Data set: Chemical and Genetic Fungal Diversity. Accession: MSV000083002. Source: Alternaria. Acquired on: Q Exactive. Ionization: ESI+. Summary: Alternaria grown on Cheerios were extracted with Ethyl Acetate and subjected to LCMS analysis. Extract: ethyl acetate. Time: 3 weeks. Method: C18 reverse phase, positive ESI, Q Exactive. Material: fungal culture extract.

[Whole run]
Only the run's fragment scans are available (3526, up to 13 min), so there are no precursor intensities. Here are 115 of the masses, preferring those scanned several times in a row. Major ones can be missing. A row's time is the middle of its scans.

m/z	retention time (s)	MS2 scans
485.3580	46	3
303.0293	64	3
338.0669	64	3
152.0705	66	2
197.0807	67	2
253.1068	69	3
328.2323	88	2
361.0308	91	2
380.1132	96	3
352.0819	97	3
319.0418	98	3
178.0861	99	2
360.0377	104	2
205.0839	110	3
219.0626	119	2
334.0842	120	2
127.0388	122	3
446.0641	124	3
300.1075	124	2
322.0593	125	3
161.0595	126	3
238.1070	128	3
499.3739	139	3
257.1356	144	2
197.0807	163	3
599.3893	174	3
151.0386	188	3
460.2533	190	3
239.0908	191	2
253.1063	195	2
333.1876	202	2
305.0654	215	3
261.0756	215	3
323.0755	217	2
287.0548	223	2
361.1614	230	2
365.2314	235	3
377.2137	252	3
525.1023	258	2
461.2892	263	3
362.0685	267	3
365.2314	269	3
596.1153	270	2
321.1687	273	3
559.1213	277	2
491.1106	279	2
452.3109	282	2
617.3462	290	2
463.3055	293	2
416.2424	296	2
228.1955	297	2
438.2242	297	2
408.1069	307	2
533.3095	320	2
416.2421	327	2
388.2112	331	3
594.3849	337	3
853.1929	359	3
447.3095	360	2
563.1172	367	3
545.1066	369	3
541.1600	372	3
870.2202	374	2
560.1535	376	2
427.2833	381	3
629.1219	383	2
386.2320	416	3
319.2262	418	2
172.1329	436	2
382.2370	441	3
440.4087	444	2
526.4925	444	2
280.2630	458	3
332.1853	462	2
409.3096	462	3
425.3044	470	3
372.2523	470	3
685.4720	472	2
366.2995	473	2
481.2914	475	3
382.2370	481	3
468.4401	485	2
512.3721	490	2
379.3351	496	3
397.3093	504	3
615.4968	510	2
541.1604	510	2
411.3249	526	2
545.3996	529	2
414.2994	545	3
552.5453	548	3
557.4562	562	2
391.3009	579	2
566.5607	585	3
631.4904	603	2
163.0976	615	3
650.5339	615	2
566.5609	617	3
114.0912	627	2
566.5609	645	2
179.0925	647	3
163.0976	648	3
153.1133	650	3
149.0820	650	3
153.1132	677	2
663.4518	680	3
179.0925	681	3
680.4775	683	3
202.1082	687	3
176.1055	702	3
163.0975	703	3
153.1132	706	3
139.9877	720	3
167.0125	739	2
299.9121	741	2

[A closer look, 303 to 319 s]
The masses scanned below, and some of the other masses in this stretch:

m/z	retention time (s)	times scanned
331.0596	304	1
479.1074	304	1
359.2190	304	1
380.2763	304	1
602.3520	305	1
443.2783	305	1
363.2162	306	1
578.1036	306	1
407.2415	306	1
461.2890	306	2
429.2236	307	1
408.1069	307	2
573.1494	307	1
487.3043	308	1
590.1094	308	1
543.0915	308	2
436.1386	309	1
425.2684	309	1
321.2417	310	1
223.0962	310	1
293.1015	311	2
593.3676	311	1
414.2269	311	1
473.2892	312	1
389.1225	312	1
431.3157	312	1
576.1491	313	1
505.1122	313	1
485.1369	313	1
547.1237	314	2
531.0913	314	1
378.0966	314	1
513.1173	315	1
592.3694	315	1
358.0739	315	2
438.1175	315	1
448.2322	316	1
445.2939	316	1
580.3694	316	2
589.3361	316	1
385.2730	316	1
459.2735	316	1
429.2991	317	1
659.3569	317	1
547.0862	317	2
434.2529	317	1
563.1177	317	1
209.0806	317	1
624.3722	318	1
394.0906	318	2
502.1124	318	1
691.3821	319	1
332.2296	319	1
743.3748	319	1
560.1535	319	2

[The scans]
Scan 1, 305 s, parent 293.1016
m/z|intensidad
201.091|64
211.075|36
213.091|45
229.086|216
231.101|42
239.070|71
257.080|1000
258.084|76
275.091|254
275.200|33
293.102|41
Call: [M+H]+ of Altenuene (C15H16O6); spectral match. COc1cc(O)c2c(c1)C1=CC(O)C(O)CC1(C)OC2=O.
Annotated peaks: 201.091 = C13H13O2+ loss of C2H4O4 | 211.075 = C14H11O2+ | 213.091 = C14H13O2+ loss of CH4O4 | 229.086 = C14H13O3+ loss of CH2O2 + H2O | 231.101 = C14H15O3+ loss of CH2O3 | 239.070 = C15H11O3+ loss of 3 H2O | 257.080 = C15H13O4+ loss of 2 H2O | 275.091 = C15H15O5+ loss of H2O | 293.102 = C15H17O6+ precursor

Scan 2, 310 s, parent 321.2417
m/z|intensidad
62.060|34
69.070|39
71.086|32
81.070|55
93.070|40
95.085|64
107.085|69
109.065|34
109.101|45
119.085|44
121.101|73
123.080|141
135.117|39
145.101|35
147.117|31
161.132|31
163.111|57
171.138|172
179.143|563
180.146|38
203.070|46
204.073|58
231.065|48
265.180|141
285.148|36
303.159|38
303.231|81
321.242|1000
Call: Composition C20H33O3+; not identified further.
Annotated peaks: 69.070 = C5H9+ | 71.086 = C5H11+ | 81.070 = C6H9+ | 93.070 = C7H9+ | 95.085 = C7H11+ | 107.085 = C8H11+ | 109.065 = C7H9O+ | 109.101 = C8H13+ | 119.085 = C9H11+ | 121.101 = C9H13+ | 123.080 = C8H11O+ | 135.117 = C10H15+ | 145.101 = C11H13+ | 147.117 = C11H15+ | 161.132 = C12H17+ | 163.111 = C11H15O+ | 171.138 = C10H19O2+ | 179.143 = C12H19O+ | 265.180 = C16H25O3+ loss of C4H8 | 303.231 = C20H31O2+ loss of H2O | 321.242 = C20H33O3+ precursor

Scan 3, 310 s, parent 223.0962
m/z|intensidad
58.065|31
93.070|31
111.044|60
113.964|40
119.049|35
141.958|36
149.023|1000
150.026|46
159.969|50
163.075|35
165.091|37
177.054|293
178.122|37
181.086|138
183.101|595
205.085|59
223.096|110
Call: Composition C12H15O4+; not identified further.
Annotated peaks: 111.044 = C6H7O2+ | 149.023 = C8H5O3+ loss of C4H10O | 177.054 = C10H9O3+ loss of C2H6O | 181.086 = C10H13O3+ loss of C2H2O | 205.085 = C12H13O3+ loss of H2O | 223.096 = C12H15O4+ precursor

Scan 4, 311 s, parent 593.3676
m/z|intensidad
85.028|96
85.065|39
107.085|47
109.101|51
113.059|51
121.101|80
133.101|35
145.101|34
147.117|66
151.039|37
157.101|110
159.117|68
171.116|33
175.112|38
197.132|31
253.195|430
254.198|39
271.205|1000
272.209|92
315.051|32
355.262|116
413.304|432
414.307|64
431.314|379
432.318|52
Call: C33H53O9+; most likely C33H52O9 as [M+H]+. No structure assigned. Class: Steroids and steroid derivatives.
Annotated peaks: 85.028 = C4H5O2+ | 107.085 = C8H11+ | 109.101 = C8H13+ | 113.059 = C6H9O2+ | 121.101 = C9H13+ | 147.117 = C11H15+ | 157.101 = C12H13+ | 159.117 = C12H15+ | 253.195 = C19H25+ | 271.205 = C19H27O+ | 355.262 = C24H35O2+ | 413.304 = C27H41O3+ | 431.314 = C27H43O4+

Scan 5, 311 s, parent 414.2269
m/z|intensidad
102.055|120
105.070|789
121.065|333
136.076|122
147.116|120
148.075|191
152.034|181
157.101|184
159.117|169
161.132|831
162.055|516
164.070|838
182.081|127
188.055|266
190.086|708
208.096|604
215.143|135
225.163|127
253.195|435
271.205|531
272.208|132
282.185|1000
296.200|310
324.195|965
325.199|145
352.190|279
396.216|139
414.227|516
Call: Composition C24H32NO5+; not identified further.
Annotated peaks: 102.055 = C4H8NO2+ | 105.070 = C8H9+ | 121.065 = C8H9O+ | 136.076 = C8H10NO+ | 147.116 = C11H15+ | 148.075 = C9H10NO+ | 152.034 = C7H6NO3+ | 157.101 = C12H13+ | 159.117 = C12H15+ | 161.132 = C12H17+ | 162.055 = C9H8NO2+ | 164.070 = C9H10NO2+ | 182.081 = C9H12NO3+ | 188.055 = C7H10NO5+ | 190.086 = C11H12NO2+ | 208.096 = C11H14NO3+ | 215.143 = C15H19O+ | 225.163 = C17H21+ | 253.195 = C19H25+ | 271.205 = C19H27O+ | 282.185 = C19H24NO+ | 296.200 = C20H26NO+ | 324.195 = C21H26NO2+ loss of C3H6O3 | 352.190 = C22H26NO3+ loss of C2H6O2 | 396.216 = C24H30NO4+ loss of H2O | 414.227 = C24H32NO5+ precursor

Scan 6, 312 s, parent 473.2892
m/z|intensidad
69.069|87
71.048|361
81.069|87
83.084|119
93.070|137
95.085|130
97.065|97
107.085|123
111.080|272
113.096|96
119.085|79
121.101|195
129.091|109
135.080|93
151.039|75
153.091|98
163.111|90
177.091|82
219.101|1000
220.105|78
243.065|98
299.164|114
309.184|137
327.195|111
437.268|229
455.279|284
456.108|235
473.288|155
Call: Composition C28H41O6+; not identified further.
Annotated peaks: 69.069 = C5H9+ | 71.048 = C4H7O+ | 81.069 = C6H9+ | 83.084 = C6H11+ | 93.070 = C7H9+ | 95.085 = C7H11+ | 97.065 = C6H9O+ | 107.085 = C8H11+ | 111.080 = C7H11O+ | 113.096 = C7H13O+ | 119.085 = C9H11+ | 121.101 = C9H13+ | 129.091 = C7H13O2+ | 135.080 = C9H11O+ | 151.039 = C8H7O3+ | 153.091 = C9H13O2+ | 163.111 = C11H15O+ | 177.091 = C11H13O2+ | 219.101 = C13H15O3+ | 243.065 = C14H11O4+ | 299.164 = C19H23O3+ | 309.184 = C21H25O2+ | 327.195 = C21H27O3+ | 437.268 = C28H37O4+ loss of 2 H2O | 455.279 = C28H39O5+ loss of H2O | 473.288 = C28H41O6+ precursor
Chance of each structure for C28H40O6 [M+H]+: Cochlioquinone b, CCC(C)C(=O)C(C)C1=CC(=O)C2=C(OC3(C)CCC4OC(C(C)(C)O)CCC4(C)C3C2)C1=O 0.18 | other 0.82

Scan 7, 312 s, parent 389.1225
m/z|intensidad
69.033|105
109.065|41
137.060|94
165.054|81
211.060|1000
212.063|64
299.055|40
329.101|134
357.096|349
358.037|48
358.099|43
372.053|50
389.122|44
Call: [M+H]+, C20H20O8, O=C(OC)c1cc(OC)cc(OC)c1C(=O)c1coc(C=CC)c(OC)c1=O, 3-O-methylfunicone [level 2].
Annotated peaks: 69.033 = C4H5O+ | 109.065 = C7H9O+ | 137.060 = C8H9O2+ | 165.054 = C9H9O3+ from *c1coc(C=CC)c(OC)c1=O | 211.060 = C10H11O5+ | 299.055 = C16H11O6+ loss of C4H10O2 | 329.101 = C18H17O6+ from *c1cc(OC)cc(OC)c1C(=O)c1coc(C=CC)c(OC)c1=O | 357.096 = C19H17O7+ loss of CH4O | 389.122 = C20H21O8+ precursor

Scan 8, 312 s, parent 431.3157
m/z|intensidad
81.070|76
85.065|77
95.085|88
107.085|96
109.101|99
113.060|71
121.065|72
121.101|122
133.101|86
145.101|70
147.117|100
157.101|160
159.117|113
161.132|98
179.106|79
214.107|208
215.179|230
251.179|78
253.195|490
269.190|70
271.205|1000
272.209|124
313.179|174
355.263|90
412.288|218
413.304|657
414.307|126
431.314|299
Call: C27H43O4+; most likely C27H42O4 as [M+H]+. No structure assigned. Class: Steroids and steroid derivatives.
Annotated peaks: 81.070 = C6H9+ | 85.065 = C5H9O+ | 95.085 = C7H11+ | 107.085 = C8H11+ | 109.101 = C8H13+ | 113.060 = C6H9O2+ | 121.065 = C8H9O+ | 121.101 = C9H13+ | 133.101 = C10H13+ | 145.101 = C11H13+ | 147.117 = C11H15+ | 157.101 = C12H13+ | 159.117 = C12H15+ | 161.132 = C12H17+ | 179.106 = C11H15O2+ | 215.179 = C16H23+ | 253.195 = C19H25+ | 269.190 = C19H25O+ | 271.205 = C19H27O+ | 355.263 = C24H35O2+ loss of C3H8O2 | 413.304 = C27H41O3+ loss of H2O | 431.314 = C27H43O4+ precursor

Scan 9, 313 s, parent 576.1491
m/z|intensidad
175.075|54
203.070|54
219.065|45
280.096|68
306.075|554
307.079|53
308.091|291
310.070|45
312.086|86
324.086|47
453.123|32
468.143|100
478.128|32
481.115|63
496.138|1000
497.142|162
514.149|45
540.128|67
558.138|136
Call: Composition C30H26NO11+; not identified further.
Annotated peaks: 175.075 = C11H11O2+ | 203.070 = C12H11O3+ | 219.065 = C12H11O4+ | 280.096 = C17H14NO3+ | 306.075 = C18H12NO4+ | 308.091 = C18H14NO4+ | 310.070 = C17H12NO5+ | 312.086 = C17H14NO5+ | 324.086 = C18H14NO5+ | 468.143 = C28H22NO6+ | 496.138 = C29H22NO7+ loss of CH4O4 | 514.149 = C29H24NO8+ loss of CH2O3 | 540.128 = C30H22NO9+ loss of 2 H2O | 558.138 = C30H24NO10+ loss of H2O

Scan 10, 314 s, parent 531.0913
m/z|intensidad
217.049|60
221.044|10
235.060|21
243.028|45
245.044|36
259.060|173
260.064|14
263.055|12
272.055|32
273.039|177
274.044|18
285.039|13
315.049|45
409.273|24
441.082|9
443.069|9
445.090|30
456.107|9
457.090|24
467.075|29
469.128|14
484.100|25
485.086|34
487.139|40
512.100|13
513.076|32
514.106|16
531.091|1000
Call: C28H19O11+; most likely C28H18O11 as [M+H]+. No structure assigned.
Annotated peaks: 217.049 = C12H9O4+ | 221.044 = C11H9O5+ | 235.060 = C12H11O5+ | 243.028 = C13H7O5+ | 245.044 = C13H9O5+ | 259.060 = C14H11O5+ | 263.055 = C13H11O6+ | 273.039 = C14H9O6+ | 285.039 = C15H9O6+ | 315.049 = C16H11O7+ | 445.090 = C25H17O8+ loss of C3H2O3 | 457.090 = C26H17O8+ loss of C2H2O3 | 467.075 = C27H15O8+ loss of CH2O2 + H2O | 485.086 = C27H17O9+ loss of CH2O2 | 531.091 = C28H19O11+ precursor
Chance of each structure for C28H18O11 [M+H]+: dialtenuisol, COc1cc(O)c2c(=O)oc3c(-c4c(O)cc5c(c4O)c(=O)oc4cc(O)cc(C)c45)c(O)c(O)cc3c2c1 0.15 | other 0.85

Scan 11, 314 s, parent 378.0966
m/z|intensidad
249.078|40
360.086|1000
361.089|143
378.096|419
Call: C21H16NO6+ fits the precursor's mass; [M+H]+ of C21H15NO6. Structure not assigned.
Annotated peaks: 360.086 = C21H14NO5+ loss of H2O | 378.096 = C21H16NO6+ precursor

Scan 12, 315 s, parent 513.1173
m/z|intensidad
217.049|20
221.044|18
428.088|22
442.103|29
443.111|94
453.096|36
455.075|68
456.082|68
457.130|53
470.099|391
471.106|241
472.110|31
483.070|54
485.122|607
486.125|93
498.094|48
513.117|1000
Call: Tentative composition C29H21O9+.
Annotated peaks: 443.111 = C26H19O7+ loss of C3H2O2 | 453.096 = C27H17O7+ loss of C2H4O2 | 455.075 = C26H15O8+ loss of C3H6O | 456.082 = C26H16O8+• | 470.099 = C27H18O8+• | 471.106 = C27H19O8+ loss of C2H2O | 483.070 = C27H15O9+ loss of C2H6 | 485.122 = C28H21O8+ loss of CO | 513.117 = C29H21O9+ precursor

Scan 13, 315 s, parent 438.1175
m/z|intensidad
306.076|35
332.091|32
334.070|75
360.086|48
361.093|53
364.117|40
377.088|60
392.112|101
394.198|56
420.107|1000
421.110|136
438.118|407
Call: Composition C23H20NO8+; not identified further.
Annotated peaks: 334.070 = C19H12NO5+ | 360.086 = C21H14NO5+ loss of C2H6O3 | 392.112 = C22H18NO6+ loss of CH2O2 | 420.107 = C23H18NO7+ loss of H2O | 438.118 = C23H20NO8+ precursor

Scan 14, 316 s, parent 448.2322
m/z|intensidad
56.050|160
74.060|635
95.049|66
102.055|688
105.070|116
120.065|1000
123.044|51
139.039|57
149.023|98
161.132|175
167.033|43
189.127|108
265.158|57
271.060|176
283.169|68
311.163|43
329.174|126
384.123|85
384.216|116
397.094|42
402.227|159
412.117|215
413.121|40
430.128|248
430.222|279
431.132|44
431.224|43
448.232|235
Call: C24H34NO7+; most likely C24H33NO7 as [M+H]+. No structure assigned.
Annotated peaks: 56.050 = C3H6N+ | 74.060 = C3H8NO+ | 95.049 = C6H7O+ | 102.055 = C4H8NO2+ | 105.070 = C8H9+ | 120.065 = C4H10NO3+ | 123.044 = C7H7O2+ | 139.039 = C7H7O3+ | 149.023 = C8H5O3+ | 161.132 = C12H17+ | 167.033 = C8H7O4+ | 189.127 = C13H17O+ | 265.158 = C19H21O+ | 283.169 = C19H23O2+ | 311.163 = C20H23O3+ | 329.174 = C20H25O4+ | 384.216 = C23H30NO4+ loss of CH2O2 + H2O | 402.227 = C23H32NO5+ loss of CH2O2 | 430.222 = C24H32NO6+ loss of H2O | 448.232 = C24H34NO7+ precursor

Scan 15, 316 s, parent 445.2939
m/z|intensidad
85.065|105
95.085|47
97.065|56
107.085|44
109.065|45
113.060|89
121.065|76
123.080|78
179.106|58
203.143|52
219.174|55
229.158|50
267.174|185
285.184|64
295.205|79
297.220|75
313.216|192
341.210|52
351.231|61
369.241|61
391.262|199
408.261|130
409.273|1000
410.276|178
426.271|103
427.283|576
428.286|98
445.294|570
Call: Composition C27H41O5+; not identified further.
Annotated peaks: 85.065 = C5H9O+ | 95.085 = C7H11+ | 97.065 = C6H9O+ | 107.085 = C8H11+ | 109.065 = C7H9O+ | 113.060 = C6H9O2+ | 121.065 = C8H9O+ | 123.080 = C8H11O+ | 179.106 = C11H15O2+ | 203.143 = C14H19O+ | 219.174 = C15H23O+ | 229.158 = C16H21O+ | 267.174 = C19H23O+ | 285.184 = C19H25O2+ | 295.205 = C21H27O+ | 297.220 = C21H29O+ | 313.216 = C21H29O2+ | 341.210 = C22H29O3+ | 351.231 = C24H31O2+ | 369.241 = C24H33O3+ loss of C3H8O2 | 391.262 = C27H35O2+ loss of 3 H2O | 409.273 = C27H37O3+ loss of 2 H2O | 427.283 = C27H39O4+ loss of H2O | 445.294 = C27H41O5+ precursor

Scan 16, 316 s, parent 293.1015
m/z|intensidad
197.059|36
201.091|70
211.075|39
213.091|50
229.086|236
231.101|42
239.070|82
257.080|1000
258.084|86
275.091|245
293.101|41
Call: Altenuene, C15H16O6, [M+H]+, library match (level 2). SMILES c1c(OC)cc2c(c1O)C(=O)OC1(C)CC(O)C(O)C=C21.
Annotated peaks: 197.059 = C13H9O2+ | 201.091 = C13H13O2+ loss of C2H4O4 | 211.075 = C14H11O2+ | 213.091 = C14H13O2+ loss of CH4O4 | 229.086 = C14H13O3+ loss of CH2O2 + H2O | 231.101 = C14H15O3+ loss of CH2O3 | 239.070 = C15H11O3+ loss of 3 H2O | 257.080 = C15H13O4+ loss of 2 H2O | 275.091 = C15H15O5+ loss of H2O | 293.101 = C15H17O6+ precursor

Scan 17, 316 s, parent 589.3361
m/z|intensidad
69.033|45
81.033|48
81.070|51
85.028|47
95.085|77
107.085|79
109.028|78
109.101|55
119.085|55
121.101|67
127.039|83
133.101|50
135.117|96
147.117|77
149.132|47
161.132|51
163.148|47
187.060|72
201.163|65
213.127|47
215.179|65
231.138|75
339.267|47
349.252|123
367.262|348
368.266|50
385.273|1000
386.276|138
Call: C33H49O9+; most likely C33H48O9 as [M+H]+. No structure assigned.
Annotated peaks: 69.033 = C4H5O+ | 81.033 = C5H5O+ | 81.070 = C6H9+ | 85.028 = C4H5O2+ | 95.085 = C7H11+ | 107.085 = C8H11+ | 109.028 = C6H5O2+ | 109.101 = C8H13+ | 119.085 = C9H11+ | 121.101 = C9H13+ | 127.039 = C6H7O3+ | 133.101 = C10H13+ | 135.117 = C10H15+ | 147.117 = C11H15+ | 149.132 = C11H17+ | 161.132 = C12H17+ | 163.148 = C12H19+ | 187.060 = C8H11O5+ | 201.163 = C15H21+ | 213.127 = C15H17O+ | 215.179 = C16H23+ | 231.138 = C15H19O2+ | 339.267 = C24H35O+ | 349.252 = C25H33O+ | 367.262 = C25H35O2+ | 385.273 = C25H37O3+

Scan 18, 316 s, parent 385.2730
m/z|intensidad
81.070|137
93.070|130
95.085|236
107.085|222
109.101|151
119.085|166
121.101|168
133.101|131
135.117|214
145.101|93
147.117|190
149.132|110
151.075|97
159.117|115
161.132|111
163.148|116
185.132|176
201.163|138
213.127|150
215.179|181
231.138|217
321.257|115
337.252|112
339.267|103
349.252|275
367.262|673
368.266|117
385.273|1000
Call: Composition C25H37O3+; not identified further.
Annotated peaks: 81.070 = C6H9+ | 93.070 = C7H9+ | 95.085 = C7H11+ | 107.085 = C8H11+ | 109.101 = C8H13+ | 119.085 = C9H11+ | 121.101 = C9H13+ | 133.101 = C10H13+ | 135.117 = C10H15+ | 145.101 = C11H13+ | 147.117 = C11H15+ | 149.132 = C11H17+ | 151.075 = C9H11O2+ | 159.117 = C12H15+ | 161.132 = C12H17+ | 163.148 = C12H19+ | 185.132 = C14H17+ | 201.163 = C15H21+ | 213.127 = C15H17O+ | 215.179 = C16H23+ | 231.138 = C15H19O2+ | 321.257 = C24H33+ loss of CH2O2 + H2O | 337.252 = C24H33O+ loss of CH4O2 | 339.267 = C24H35O+ loss of CH2O2 | 349.252 = C25H33O+ loss of 2 H2O | 367.262 = C25H35O2+ loss of H2O | 385.273 = C25H37O3+ precursor

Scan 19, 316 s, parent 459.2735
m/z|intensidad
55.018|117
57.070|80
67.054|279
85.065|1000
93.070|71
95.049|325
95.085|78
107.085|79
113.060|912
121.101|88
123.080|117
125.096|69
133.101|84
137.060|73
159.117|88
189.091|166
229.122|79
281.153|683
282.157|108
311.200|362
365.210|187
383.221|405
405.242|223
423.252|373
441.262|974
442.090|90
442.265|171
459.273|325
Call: Composition C27H39O6+; not identified further.
Annotated peaks: 55.018 = C3H3O+ | 57.070 = C4H9+ | 67.054 = C5H7+ | 85.065 = C5H9O+ | 93.070 = C7H9+ | 95.049 = C6H7O+ | 95.085 = C7H11+ | 107.085 = C8H11+ | 113.060 = C6H9O2+ | 121.101 = C9H13+ | 123.080 = C8H11O+ | 125.096 = C8H13O+ | 133.101 = C10H13+ | 137.060 = C8H9O2+ | 159.117 = C12H15+ | 189.091 = C12H13O2+ | 229.122 = C15H17O2+ | 281.153 = C19H21O2+ | 311.200 = C21H27O2+ | 365.210 = C24H29O3+ | 383.221 = C24H31O4+ loss of C3H8O2 | 405.242 = C27H33O3+ loss of 3 H2O | 423.252 = C27H35O4+ loss of 2 H2O | 441.262 = C27H37O5+ loss of H2O | 459.273 = C27H39O6+ precursor

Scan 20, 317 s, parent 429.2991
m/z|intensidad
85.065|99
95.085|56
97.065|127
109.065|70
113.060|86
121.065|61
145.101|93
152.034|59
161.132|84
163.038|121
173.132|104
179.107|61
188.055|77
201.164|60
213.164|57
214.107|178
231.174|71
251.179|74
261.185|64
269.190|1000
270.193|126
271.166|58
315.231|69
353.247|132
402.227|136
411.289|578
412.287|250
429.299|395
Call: Composition C27H41O4+; not identified further. Class: Steroids and steroid derivatives.
Annotated peaks: 85.065 = C5H9O+ | 95.085 = C7H11+ | 97.065 = C6H9O+ | 109.065 = C7H9O+ | 113.060 = C6H9O2+ | 121.065 = C8H9O+ | 145.101 = C11H13+ | 161.132 = C12H17+ | 163.038 = C9H7O3+ | 173.132 = C13H17+ | 179.107 = C11H15O2+ | 201.164 = C15H21+ | 213.164 = C16H21+ | 231.174 = C16H23O+ | 251.179 = C19H23+ | 261.185 = C17H25O2+ | 269.190 = C19H25O+ | 315.231 = C21H31O2+ | 353.247 = C24H33O2+ loss of C3H8O2 | 411.289 = C27H39O3+ loss of H2O | 429.299 = C27H41O4+ precursor

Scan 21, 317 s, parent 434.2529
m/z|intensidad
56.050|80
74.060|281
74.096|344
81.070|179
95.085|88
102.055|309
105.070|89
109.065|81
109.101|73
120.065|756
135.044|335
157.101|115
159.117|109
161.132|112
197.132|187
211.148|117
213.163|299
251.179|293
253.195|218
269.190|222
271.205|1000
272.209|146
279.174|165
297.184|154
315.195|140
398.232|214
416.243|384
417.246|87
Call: C24H36NO6+; most likely C24H35NO6 as [M+H]+. No structure assigned.
Annotated peaks: 56.050 = C3H6N+ | 74.060 = C3H8NO+ | 74.096 = C4H12N+ | 81.070 = C6H9+ | 95.085 = C7H11+ | 102.055 = C4H8NO2+ | 105.070 = C8H9+ | 109.065 = C7H9O+ | 109.101 = C8H13+ | 120.065 = C4H10NO3+ | 135.044 = C8H7O2+ | 157.101 = C12H13+ | 159.117 = C12H15+ | 161.132 = C12H17+ | 197.132 = C15H17+ | 211.148 = C16H19+ | 213.163 = C16H21+ | 251.179 = C19H23+ | 253.195 = C19H25+ | 269.190 = C19H25O+ | 271.205 = C19H27O+ | 297.184 = C20H25O2+ | 315.195 = C20H27O3+ | 398.232 = C24H32NO4+ loss of 2 H2O | 416.243 = C24H34NO5+ loss of H2O

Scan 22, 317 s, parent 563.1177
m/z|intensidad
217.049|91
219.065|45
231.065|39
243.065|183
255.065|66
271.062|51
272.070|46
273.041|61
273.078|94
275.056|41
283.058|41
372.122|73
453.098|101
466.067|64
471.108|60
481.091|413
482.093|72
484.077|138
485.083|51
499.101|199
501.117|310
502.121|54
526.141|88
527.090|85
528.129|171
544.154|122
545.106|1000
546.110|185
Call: C29H23O12+; most likely C29H22O12 as [M+H]+. No structure assigned.
Annotated peaks: 217.049 = C12H9O4+ | 219.065 = C12H11O4+ | 243.065 = C14H11O4+ | 255.065 = C15H11O4+ | 453.098 = C27H17O7+ | 471.108 = C27H19O8+ loss of C2H4O4 | 481.091 = C28H17O8+ | 484.077 = C27H16O9+• | 499.101 = C28H19O9+ loss of CH2O2 + H2O | 501.117 = C28H21O9+ loss of CH2O3 | 545.106 = C29H21O11+ loss of H2O

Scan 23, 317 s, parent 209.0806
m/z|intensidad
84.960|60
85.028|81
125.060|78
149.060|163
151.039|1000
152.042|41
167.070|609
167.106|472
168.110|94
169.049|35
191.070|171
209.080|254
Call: C11H13O4+; most likely C11H12O4 as [M+H]+. No structure assigned.
Annotated peaks: 85.028 = C4H5O2+ | 125.060 = C7H9O2+ loss of C4H4O2 | 149.060 = C9H9O2+ loss of C2H4O2 | 151.039 = C8H7O3+ loss of C3H6O | 167.070 = C9H11O3+ loss of C2H2O | 191.070 = C11H11O3+ loss of H2O | 209.080 = C11H13O4+ precursor
Chance of each structure for C11H12O4 [M+H]+: Cc1cc(O)cc2c1C(=O)CC(C)(O)O2 (in silico) 0.08 | 1-(2,4-dihydroxy-6-methylphenyl)butane-1,3-dione, CC(=O)CC(=O)c1c(C)cc(O)cc1O 0.07 | 2,5-dihydroxy-2,8-dimethyl-3H-chromen-4-one, Cc1ccc(O)c2c1OC(C)(O)CC2=O 0.03 | 2,5-dihydroxy-2,6-dimethyl-3H-chromen-4-one, Cc1ccc2c(c1O)C(=O)CC(C)(O)O2 0.03 | other 0.79

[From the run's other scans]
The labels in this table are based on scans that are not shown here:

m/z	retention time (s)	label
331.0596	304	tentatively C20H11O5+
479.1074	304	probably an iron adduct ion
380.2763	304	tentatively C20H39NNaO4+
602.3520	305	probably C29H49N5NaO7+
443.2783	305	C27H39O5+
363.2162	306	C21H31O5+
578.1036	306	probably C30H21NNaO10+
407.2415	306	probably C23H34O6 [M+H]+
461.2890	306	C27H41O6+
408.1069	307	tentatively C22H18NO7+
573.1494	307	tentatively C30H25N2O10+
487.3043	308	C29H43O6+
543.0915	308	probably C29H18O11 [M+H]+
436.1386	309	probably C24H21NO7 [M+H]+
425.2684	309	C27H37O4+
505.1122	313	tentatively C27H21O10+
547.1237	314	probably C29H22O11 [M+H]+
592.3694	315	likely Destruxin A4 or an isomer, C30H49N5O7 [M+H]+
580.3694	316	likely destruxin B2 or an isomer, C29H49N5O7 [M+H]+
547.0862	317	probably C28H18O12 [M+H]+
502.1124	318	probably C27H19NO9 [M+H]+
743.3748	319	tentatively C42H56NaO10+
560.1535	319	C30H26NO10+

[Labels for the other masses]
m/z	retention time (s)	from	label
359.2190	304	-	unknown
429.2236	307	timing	probably [M+Na]+ of the molecule that gives 407.2415 (C23H34O6)
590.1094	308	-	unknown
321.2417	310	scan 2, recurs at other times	C20H33O3+ (perhaps background, or a peak's tail)
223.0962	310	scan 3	C12H15O4+
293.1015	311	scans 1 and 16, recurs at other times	putatively Altenuene, C15H16O6 [M+H]+ (perhaps background, or a peak's tail)
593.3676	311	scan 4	probably C33H52O9 [M+H]+
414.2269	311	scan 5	C24H32NO5+
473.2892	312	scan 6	C28H41O6+
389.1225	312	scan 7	putatively 3-O-methylfunicone, C20H20O8 [M+H]+
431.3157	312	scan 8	probably C27H42O4 [M+H]+
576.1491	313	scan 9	C30H26NO11+
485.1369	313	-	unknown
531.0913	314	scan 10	probably C28H18O11 [M+H]+
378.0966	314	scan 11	probably C21H15NO6 [M+H]+
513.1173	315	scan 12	tentatively C29H21O9+
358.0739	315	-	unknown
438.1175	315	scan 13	C23H20NO8+
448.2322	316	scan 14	probably C24H33NO7 [M+H]+
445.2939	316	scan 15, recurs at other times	C27H41O5+ (perhaps background, or a peak's tail)
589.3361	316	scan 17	probably C33H48O9 [M+H]+
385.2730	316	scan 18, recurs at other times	C25H37O3+ (perhaps background, or a peak's tail)
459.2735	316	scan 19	C27H39O6+
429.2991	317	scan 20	C27H41O4+
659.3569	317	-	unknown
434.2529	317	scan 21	probably C24H35NO6 [M+H]+
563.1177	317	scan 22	probably C29H22O12 [M+H]+
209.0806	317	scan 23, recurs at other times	probably C11H12O4 [M+H]+ (perhaps background, or a peak's tail)
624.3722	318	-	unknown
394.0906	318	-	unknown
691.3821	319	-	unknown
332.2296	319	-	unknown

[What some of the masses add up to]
- At 306 s, 2 masses probably come from one molecule, C23H34O6: 407.2415 [M+H]+ and 429.2236 [M+Na]+.